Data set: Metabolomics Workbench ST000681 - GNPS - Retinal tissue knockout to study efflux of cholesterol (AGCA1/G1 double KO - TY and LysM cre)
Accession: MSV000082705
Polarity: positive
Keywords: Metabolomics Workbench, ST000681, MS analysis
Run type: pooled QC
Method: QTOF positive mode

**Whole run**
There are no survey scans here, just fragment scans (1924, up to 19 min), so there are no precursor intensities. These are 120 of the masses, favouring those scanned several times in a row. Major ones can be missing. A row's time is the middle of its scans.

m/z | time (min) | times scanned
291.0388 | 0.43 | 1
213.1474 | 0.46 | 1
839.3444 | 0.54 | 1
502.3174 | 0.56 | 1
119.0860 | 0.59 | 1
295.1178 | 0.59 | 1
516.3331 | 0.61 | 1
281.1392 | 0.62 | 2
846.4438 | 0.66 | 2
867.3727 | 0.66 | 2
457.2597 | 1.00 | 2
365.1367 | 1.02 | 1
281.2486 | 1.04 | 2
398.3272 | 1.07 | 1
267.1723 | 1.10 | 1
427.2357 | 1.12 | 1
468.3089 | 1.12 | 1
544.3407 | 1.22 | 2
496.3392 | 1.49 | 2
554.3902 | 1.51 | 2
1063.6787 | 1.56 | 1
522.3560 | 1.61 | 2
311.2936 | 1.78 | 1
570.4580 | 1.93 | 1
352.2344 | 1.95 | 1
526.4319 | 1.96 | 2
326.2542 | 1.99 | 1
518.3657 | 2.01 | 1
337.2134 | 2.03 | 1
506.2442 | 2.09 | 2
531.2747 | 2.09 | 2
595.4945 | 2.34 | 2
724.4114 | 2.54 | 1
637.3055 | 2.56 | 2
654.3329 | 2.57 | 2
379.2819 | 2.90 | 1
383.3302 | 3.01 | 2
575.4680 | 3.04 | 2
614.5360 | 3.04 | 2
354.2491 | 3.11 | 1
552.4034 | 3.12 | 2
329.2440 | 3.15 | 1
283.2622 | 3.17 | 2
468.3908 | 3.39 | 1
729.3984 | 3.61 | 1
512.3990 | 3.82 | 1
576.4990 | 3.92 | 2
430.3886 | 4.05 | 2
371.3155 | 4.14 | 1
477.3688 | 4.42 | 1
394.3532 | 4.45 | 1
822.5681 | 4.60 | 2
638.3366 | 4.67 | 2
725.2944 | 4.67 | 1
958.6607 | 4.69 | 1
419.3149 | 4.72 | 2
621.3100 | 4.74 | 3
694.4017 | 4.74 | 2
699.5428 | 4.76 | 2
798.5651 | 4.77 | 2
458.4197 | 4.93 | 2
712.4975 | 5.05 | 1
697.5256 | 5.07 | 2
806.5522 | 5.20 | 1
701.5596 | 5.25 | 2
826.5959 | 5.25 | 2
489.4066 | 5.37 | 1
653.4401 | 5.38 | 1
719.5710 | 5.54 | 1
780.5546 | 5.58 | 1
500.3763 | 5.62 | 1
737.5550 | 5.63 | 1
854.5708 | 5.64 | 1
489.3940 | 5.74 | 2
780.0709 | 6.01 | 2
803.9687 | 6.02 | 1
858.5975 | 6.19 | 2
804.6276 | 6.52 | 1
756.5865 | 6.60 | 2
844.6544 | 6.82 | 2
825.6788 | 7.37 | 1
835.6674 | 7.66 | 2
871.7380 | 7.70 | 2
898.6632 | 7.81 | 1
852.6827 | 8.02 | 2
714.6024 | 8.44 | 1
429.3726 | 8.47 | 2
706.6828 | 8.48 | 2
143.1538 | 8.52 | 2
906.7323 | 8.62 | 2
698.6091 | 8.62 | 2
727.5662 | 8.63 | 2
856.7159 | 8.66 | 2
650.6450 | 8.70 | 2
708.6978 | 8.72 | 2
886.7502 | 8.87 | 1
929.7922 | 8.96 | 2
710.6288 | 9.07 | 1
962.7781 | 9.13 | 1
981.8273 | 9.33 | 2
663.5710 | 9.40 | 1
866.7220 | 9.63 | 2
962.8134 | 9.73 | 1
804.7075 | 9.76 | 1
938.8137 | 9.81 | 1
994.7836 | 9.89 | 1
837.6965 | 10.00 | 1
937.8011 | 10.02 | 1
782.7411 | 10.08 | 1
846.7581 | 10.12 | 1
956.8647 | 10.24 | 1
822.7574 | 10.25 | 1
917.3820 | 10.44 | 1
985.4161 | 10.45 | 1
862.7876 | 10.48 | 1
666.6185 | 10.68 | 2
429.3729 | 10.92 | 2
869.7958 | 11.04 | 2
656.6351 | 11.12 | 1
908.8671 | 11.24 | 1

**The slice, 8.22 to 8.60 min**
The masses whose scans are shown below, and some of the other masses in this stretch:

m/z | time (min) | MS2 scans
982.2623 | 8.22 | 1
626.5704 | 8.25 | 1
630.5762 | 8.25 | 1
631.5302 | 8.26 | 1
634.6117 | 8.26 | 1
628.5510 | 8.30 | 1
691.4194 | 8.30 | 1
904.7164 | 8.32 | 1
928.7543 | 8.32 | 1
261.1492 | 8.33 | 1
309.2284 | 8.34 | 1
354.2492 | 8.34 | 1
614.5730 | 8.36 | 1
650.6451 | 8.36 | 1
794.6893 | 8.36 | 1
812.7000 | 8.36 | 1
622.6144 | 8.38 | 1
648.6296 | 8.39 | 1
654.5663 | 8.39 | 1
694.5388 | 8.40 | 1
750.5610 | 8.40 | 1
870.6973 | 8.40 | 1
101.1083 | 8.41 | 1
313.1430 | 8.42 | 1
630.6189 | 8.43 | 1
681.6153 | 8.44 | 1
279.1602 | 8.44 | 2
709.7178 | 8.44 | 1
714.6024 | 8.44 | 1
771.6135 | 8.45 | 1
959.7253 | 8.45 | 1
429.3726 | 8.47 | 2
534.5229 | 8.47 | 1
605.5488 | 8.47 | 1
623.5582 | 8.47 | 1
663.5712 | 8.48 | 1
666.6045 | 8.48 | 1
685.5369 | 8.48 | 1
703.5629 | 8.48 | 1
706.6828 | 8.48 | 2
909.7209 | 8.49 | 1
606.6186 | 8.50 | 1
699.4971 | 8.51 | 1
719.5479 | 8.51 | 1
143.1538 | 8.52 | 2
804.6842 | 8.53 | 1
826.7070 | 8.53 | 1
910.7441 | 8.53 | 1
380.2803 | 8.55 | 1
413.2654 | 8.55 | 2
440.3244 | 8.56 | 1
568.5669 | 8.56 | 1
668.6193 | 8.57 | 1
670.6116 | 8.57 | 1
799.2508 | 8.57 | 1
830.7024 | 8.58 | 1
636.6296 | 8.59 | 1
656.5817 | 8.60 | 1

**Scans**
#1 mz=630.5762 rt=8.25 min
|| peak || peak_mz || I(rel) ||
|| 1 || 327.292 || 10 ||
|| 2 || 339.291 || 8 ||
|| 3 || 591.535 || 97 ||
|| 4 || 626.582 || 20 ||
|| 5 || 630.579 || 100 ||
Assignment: Best ion formula, uncertain: C39H77NNaO3+. Another ion of the same compound would help confirm this.

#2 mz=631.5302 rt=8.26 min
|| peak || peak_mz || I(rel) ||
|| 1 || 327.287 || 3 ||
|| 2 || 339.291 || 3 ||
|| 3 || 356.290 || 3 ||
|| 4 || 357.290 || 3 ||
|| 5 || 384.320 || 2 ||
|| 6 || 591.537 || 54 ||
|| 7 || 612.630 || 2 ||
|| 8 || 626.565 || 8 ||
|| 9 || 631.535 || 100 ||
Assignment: Ranked ion formulas (unconfirmed): C40H71O5+ 0.35.

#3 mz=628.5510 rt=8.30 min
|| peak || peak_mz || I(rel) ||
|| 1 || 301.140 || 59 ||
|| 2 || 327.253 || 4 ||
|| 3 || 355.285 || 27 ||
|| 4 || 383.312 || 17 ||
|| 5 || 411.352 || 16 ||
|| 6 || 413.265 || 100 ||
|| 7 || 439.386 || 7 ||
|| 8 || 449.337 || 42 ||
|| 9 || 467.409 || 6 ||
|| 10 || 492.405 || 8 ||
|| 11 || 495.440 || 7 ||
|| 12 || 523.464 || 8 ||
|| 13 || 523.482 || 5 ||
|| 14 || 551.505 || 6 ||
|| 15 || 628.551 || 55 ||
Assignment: Best ion formula, uncertain: C37H74NO6+. Some main peaks are unassigned, so the spectrum may be mixed.

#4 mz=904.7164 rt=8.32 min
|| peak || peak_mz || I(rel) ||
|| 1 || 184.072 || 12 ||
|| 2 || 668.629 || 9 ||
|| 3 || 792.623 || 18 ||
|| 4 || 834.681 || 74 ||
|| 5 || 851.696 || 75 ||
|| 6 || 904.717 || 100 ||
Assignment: Best ion formula, uncertain: C54H99NO7P+. Confidence 0.64.
Peak assignments: 904.717 C54H99NO7P+ (precursor) | 834.681 C51H95O6P+• | 792.623 C47H87NO6P+ | 184.072 C5H15NO4P+

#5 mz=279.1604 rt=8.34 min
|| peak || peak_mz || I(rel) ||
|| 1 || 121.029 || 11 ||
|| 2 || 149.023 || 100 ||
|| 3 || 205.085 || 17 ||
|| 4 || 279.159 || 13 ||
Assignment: Likely formula C16H22O4 ([M+H]+, ion C16H23O4+). Confidence 0.96.
Peak assignments: 279.159 C16H23O4+ (precursor) | 205.085 C12H13O3+ | 149.023 C8H5O3+ | 121.029 C7H5O2+

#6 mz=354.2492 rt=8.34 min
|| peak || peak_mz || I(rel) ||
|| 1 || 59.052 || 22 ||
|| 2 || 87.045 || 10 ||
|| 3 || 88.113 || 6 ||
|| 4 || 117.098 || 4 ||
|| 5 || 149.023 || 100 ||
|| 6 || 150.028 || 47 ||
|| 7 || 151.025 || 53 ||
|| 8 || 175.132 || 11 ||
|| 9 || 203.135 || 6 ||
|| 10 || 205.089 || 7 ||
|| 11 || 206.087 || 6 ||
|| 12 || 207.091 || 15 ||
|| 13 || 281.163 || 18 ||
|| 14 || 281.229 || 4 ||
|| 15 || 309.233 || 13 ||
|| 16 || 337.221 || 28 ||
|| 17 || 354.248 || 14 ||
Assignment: Best ion formula, uncertain: C16H36NO7+. This spectrum alone may not be enough to confirm it.

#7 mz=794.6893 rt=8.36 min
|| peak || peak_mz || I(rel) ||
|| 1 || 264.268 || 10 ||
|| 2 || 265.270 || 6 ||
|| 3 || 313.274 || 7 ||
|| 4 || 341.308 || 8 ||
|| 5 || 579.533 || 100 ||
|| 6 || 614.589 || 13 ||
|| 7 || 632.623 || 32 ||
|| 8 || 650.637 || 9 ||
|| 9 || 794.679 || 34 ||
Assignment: Probably HexCer 42:1;O2, C48H93NO8, as [M+H-H2O]+. Confidence 0.74.
Peak assignments: 794.679 C48H92NO7+ (precursor) | 632.623 C46H80+• | 614.589 C41H76NO2+ | 579.533 C37H71O4+ | 313.274 C19H37O3+ | 264.268 C18H34N+

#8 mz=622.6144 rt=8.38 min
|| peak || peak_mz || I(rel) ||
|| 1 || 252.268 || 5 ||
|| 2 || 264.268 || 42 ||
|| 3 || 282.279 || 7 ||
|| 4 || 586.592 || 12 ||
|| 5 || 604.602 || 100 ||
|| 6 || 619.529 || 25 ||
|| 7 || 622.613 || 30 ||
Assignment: The fragments point to ceramide: Cer 18:1;O2/22:0, C40H79NO3, [M+H]+.
Peak assignments: 622.613 C40H80NO3+ (precursor) | 604.602 C40H78NO2+ | 586.592 C40H76NO+ | 282.279 C18H36NO+ | 264.268 C18H34N+ | 252.268 C17H34N+

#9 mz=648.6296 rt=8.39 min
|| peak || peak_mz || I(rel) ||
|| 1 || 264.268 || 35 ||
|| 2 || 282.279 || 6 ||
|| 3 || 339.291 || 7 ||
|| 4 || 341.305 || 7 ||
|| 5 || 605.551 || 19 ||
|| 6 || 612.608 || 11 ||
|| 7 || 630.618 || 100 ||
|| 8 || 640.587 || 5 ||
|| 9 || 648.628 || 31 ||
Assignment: The fragments point to ceramide: Cer 18:1;O2/24:1, C42H81NO3, [M+H]+. Double-bond positions are not determined.
Peak assignments: 648.628 C42H82NO3+ (precursor) | 630.618 C42H80NO2+ | 612.608 C42H78NO+ | 341.305 C21H41O3+ | 282.279 C18H36NO+ | 264.268 C18H34N+

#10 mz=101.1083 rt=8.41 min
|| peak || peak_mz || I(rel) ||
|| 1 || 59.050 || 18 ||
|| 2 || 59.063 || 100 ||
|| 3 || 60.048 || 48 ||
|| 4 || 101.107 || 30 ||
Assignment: Composition C5H13N2+; not identified further. A better scan would help confirm this. Some main peaks are unassigned, so the spectrum may be mixed.

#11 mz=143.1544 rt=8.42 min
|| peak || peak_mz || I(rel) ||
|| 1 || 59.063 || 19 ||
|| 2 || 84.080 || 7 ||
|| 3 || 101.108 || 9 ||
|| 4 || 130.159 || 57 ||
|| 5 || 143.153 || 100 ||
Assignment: Best ion formula, uncertain: C8H19N2+. This spectrum alone may not be enough to confirm it.

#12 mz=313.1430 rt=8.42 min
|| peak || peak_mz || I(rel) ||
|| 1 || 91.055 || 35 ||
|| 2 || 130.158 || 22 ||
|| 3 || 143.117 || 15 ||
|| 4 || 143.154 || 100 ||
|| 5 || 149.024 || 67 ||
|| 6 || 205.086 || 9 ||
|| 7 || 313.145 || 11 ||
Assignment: [M+H]+ of C19H20O4; a weak lead is Benzyl butyl phthalate, CCCCOC(=O)c1ccccc1C(=O)OCc1ccccc1 or something close to it. Some main peaks are unassigned, so the spectrum may be mixed.

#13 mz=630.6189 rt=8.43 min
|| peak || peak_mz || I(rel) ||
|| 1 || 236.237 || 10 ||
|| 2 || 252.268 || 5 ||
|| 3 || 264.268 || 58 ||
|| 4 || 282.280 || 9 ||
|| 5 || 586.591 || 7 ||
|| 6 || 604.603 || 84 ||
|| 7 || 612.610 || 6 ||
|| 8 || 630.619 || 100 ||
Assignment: Appears at about the same time as scan 9, and the two masses fit one molecule, C42H81NO3, as [M+H]+ there and [M+H-H2O]+ here. That would make the ion C42H80NO2+.
Peak assignments: 612.610 C42H78NO+ | 604.603 C40H78NO2+ | 586.591 C40H76NO+ | 282.280 C18H36NO+ | 264.268 C18H34N+ | 252.268 C17H34N+ | 236.237 C16H30N+

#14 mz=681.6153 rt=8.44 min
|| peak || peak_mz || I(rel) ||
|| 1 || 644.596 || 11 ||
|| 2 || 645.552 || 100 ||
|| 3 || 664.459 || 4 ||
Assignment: Best ion formula, uncertain: C41H81N2O5+. Another ion of the same compound would help confirm this. Some main peaks are unassigned, so the spectrum may be mixed.

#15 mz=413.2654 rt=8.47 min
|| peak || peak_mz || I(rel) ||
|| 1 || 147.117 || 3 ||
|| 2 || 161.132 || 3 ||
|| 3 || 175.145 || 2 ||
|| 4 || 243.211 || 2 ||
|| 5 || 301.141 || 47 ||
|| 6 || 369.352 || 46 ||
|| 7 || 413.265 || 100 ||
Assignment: Likely formula C24H38O4 ([M+Na]+, ion C24H38NaO4+). Confidence 0.86.
Structure candidates for C24H38O4 [M+Na]+, most likely first: Dioctyl Phthalate, CCCCCCCCOC(=O)c1ccccc1C(=O)OCCCCCCCC: 18% | Diisooctyl phthalate, CC(C)CCCCCOC(=O)c1ccccc1C(=O)OCCCCCC(C)C: 8% | CCCCCCC(C)OC(=O)c1ccccc1C(=O)OC(C)CCCCCC: 4% | CCCCCCCCOC(=O)c1ccccc1C(=O)OCC(C)CC(C)(C)C: 4% | none of these: 66%
Peak assignments: 413.265 C24H38NaO4+ (precursor) | 301.141 C16H22NaO4+ | 243.211 C18H27+ | 161.132 C12H17+ | 147.117 C11H15+

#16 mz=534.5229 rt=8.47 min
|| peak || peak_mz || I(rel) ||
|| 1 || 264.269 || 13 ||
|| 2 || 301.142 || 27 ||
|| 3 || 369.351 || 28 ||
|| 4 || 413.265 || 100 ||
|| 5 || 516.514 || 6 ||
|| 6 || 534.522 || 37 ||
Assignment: Best ion formula, uncertain: C35H68NO2+. A better scan would help confirm this. Some main peaks are unassigned, so the spectrum may be mixed.

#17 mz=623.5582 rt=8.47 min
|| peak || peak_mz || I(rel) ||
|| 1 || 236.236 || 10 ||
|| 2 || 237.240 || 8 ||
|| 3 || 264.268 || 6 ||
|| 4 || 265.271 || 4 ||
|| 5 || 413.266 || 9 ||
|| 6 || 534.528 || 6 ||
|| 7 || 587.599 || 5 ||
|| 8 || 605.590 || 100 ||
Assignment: Composition C39H75O5+; not identified further. A better scan would help confirm this. Some main peaks are unassigned, so the spectrum may be mixed.

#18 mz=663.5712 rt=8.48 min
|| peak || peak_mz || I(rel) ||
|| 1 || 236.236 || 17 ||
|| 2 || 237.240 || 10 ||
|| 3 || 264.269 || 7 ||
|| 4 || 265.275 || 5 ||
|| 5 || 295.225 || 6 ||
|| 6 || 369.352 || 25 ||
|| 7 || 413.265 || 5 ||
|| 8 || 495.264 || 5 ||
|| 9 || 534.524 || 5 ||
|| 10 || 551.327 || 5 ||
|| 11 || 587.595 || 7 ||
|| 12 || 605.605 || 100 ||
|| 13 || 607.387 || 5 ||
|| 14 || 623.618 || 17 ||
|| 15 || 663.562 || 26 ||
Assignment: Best ion formula, uncertain: C45H75O3+. Some main peaks are unassigned, so the spectrum may be mixed.

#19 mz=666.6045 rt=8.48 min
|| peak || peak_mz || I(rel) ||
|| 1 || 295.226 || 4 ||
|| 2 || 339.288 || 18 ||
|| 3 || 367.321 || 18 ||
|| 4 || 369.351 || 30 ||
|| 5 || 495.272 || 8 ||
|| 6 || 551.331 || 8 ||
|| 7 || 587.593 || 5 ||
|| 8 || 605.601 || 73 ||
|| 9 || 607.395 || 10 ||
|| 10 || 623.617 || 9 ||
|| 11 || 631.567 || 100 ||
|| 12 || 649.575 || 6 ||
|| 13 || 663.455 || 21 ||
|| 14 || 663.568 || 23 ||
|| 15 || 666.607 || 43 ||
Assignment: Likely formula C41H76O5 ([M+NH4]+, ion C41H80NO5+).

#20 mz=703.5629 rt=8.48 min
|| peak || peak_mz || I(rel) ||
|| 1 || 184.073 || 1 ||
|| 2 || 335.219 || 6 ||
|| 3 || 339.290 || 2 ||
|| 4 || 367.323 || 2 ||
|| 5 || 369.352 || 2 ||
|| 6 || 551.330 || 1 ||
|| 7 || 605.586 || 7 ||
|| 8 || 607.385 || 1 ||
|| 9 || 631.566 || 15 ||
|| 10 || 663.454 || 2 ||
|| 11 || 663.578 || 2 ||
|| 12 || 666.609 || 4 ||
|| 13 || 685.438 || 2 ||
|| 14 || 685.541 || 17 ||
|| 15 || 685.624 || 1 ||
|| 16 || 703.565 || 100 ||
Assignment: Composition C45H76NaO4+; not identified further. Another ion of the same compound would help confirm this.

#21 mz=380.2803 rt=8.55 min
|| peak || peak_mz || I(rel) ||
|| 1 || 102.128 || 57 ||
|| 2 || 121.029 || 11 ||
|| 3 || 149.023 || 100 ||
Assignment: Best ion formula, uncertain: C22H38NO4+. Confidence 0.66.
Peak assignments: 149.023 C8H5O3+ | 121.029 C7H5O2+

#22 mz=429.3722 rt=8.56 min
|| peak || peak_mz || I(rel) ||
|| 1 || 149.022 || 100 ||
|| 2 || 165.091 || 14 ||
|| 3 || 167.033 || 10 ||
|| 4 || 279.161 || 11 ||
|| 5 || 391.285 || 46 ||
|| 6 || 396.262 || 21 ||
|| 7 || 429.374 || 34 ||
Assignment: Best ion formula, uncertain: C29H49O2+. A better scan would help confirm this. Some main peaks are unassigned, so the spectrum may be mixed.

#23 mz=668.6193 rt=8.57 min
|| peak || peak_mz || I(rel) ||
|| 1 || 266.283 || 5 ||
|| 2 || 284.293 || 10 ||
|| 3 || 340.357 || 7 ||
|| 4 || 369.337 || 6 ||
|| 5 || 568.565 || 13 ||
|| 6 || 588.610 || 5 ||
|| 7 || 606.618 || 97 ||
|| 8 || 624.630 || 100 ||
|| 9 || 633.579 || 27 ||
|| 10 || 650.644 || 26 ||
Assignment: Ranked ion formulas (unconfirmed): C41H82NO5+ 0.82. Top candidate: [M+NH4]+ of C41H78O5. Under C41H82NO5+: assigned product ions: 633.579 C41H77O4+, 624.630 C40H82NO3+, 606.618 C40H80NO2+, 588.610 C40H78NO+, 568.565 C36H74NO3+, 369.337 C23H45O3+, 340.357 C22H46NO+, 284.293 C18H38NO+, 266.283 C18H36N+. Precursor loses H2O + NH3 to 633.579, CO2 to 624.630.

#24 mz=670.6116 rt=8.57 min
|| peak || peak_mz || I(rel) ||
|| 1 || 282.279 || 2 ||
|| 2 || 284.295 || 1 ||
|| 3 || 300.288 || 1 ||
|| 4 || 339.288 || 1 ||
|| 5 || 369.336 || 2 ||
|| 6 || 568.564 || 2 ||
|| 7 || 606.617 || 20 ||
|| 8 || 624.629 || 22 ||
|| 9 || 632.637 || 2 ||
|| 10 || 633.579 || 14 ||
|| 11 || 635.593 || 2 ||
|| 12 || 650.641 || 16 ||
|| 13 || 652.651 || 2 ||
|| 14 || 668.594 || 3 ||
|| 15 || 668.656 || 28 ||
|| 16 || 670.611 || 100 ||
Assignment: Best ion formula, uncertain: C42H81NNaO3+. A better scan would help confirm this.

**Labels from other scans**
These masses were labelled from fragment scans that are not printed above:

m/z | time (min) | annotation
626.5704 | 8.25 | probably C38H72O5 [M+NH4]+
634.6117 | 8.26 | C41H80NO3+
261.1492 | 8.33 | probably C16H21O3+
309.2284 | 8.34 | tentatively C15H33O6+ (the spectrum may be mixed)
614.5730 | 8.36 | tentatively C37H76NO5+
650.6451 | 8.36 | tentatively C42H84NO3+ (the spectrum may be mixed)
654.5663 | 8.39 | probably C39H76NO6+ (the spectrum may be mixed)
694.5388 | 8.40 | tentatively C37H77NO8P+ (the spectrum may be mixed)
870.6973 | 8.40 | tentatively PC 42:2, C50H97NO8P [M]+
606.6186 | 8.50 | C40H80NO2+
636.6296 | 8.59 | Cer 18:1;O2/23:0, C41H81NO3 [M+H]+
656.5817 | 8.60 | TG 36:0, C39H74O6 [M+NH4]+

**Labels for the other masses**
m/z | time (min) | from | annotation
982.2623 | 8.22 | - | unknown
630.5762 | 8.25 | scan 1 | tentatively C39H77NNaO3+
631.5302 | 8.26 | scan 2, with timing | probably [M+Na]+ of the molecule that gives 626.5704 (C38H72O5)
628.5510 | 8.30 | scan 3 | tentatively C37H74NO6+ (the spectrum may be mixed)
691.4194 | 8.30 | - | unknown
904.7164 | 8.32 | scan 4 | tentatively C54H99NO7P+
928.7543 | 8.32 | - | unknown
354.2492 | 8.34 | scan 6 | tentatively C16H36NO7+
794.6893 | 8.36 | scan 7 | likely HexCer 42:1;O2, C48H93NO8 [M+H-H2O]+
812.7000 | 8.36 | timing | probably [M+H]+ of the molecule that gives 794.6893 (likely HexCer 42:1;O2)
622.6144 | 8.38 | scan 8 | Cer 18:1;O2/22:0, C40H79NO3 [M+H]+
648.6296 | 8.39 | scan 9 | Cer 18:1;O2/24:1, C42H81NO3 [M+H]+
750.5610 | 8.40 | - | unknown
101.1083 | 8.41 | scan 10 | probably C5H13N2+ (the spectrum may be mixed)
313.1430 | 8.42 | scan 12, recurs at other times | tentatively Benzyl butyl phthalate or an isomer, C19H20O4 [M+H]+ (the spectrum may be mixed), usually a lab contaminant (perhaps background, or a peak's tail)
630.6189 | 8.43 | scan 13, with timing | probably [M+H-H2O]+ of the molecule that gives 648.6296 (Cer 18:1;O2/24:1)
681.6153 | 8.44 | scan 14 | tentatively C41H81N2O5+ (the spectrum may be mixed)
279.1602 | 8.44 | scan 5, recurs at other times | probably C16H22O4 [M+H]+ (perhaps background, or a peak's tail)
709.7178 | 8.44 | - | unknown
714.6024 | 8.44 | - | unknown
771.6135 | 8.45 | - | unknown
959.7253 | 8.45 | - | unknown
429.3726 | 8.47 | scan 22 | tentatively C29H49O2+ (the spectrum may be mixed)
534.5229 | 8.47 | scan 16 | tentatively C35H68NO2+ (the spectrum may be mixed)
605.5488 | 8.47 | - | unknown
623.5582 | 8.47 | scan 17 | probably C39H75O5+ (the spectrum may be mixed)
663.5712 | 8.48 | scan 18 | tentatively C45H75O3+ (the spectrum may be mixed)
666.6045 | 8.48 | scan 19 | probably C41H76O5 [M+NH4]+
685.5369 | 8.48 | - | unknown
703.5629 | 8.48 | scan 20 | probably C45H76NaO4+
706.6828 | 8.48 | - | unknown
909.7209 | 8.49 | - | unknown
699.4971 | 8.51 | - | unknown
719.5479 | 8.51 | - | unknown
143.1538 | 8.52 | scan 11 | tentatively C8H19N2+
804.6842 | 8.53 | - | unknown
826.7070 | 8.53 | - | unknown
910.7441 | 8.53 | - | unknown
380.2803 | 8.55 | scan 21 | tentatively C22H38NO4+
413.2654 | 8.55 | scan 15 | probably C24H38O4 [M+Na]+
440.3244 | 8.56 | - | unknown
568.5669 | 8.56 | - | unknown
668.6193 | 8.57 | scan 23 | unknown
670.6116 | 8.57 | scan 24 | tentatively C42H81NNaO3+
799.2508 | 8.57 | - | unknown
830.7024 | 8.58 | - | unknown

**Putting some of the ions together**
- At 8.25 min, 2 masses probably come from one molecule, C38H72O5: 626.5704 [M+NH4]+ and 631.5302 [M+Na]+.
- At 8.36 min, 2 masses probably come from one molecule, likely HexCer 42:1;O2 (C48H93NO8): 794.6893 [M+H-H2O]+ and 812.7000 [M+H]+.
- At 8.39 min, 2 masses probably come from one molecule, Cer 18:1;O2/24:1 (C42H81NO3): 648.6296 [M+H]+ and 630.6189 [M+H-H2O]+.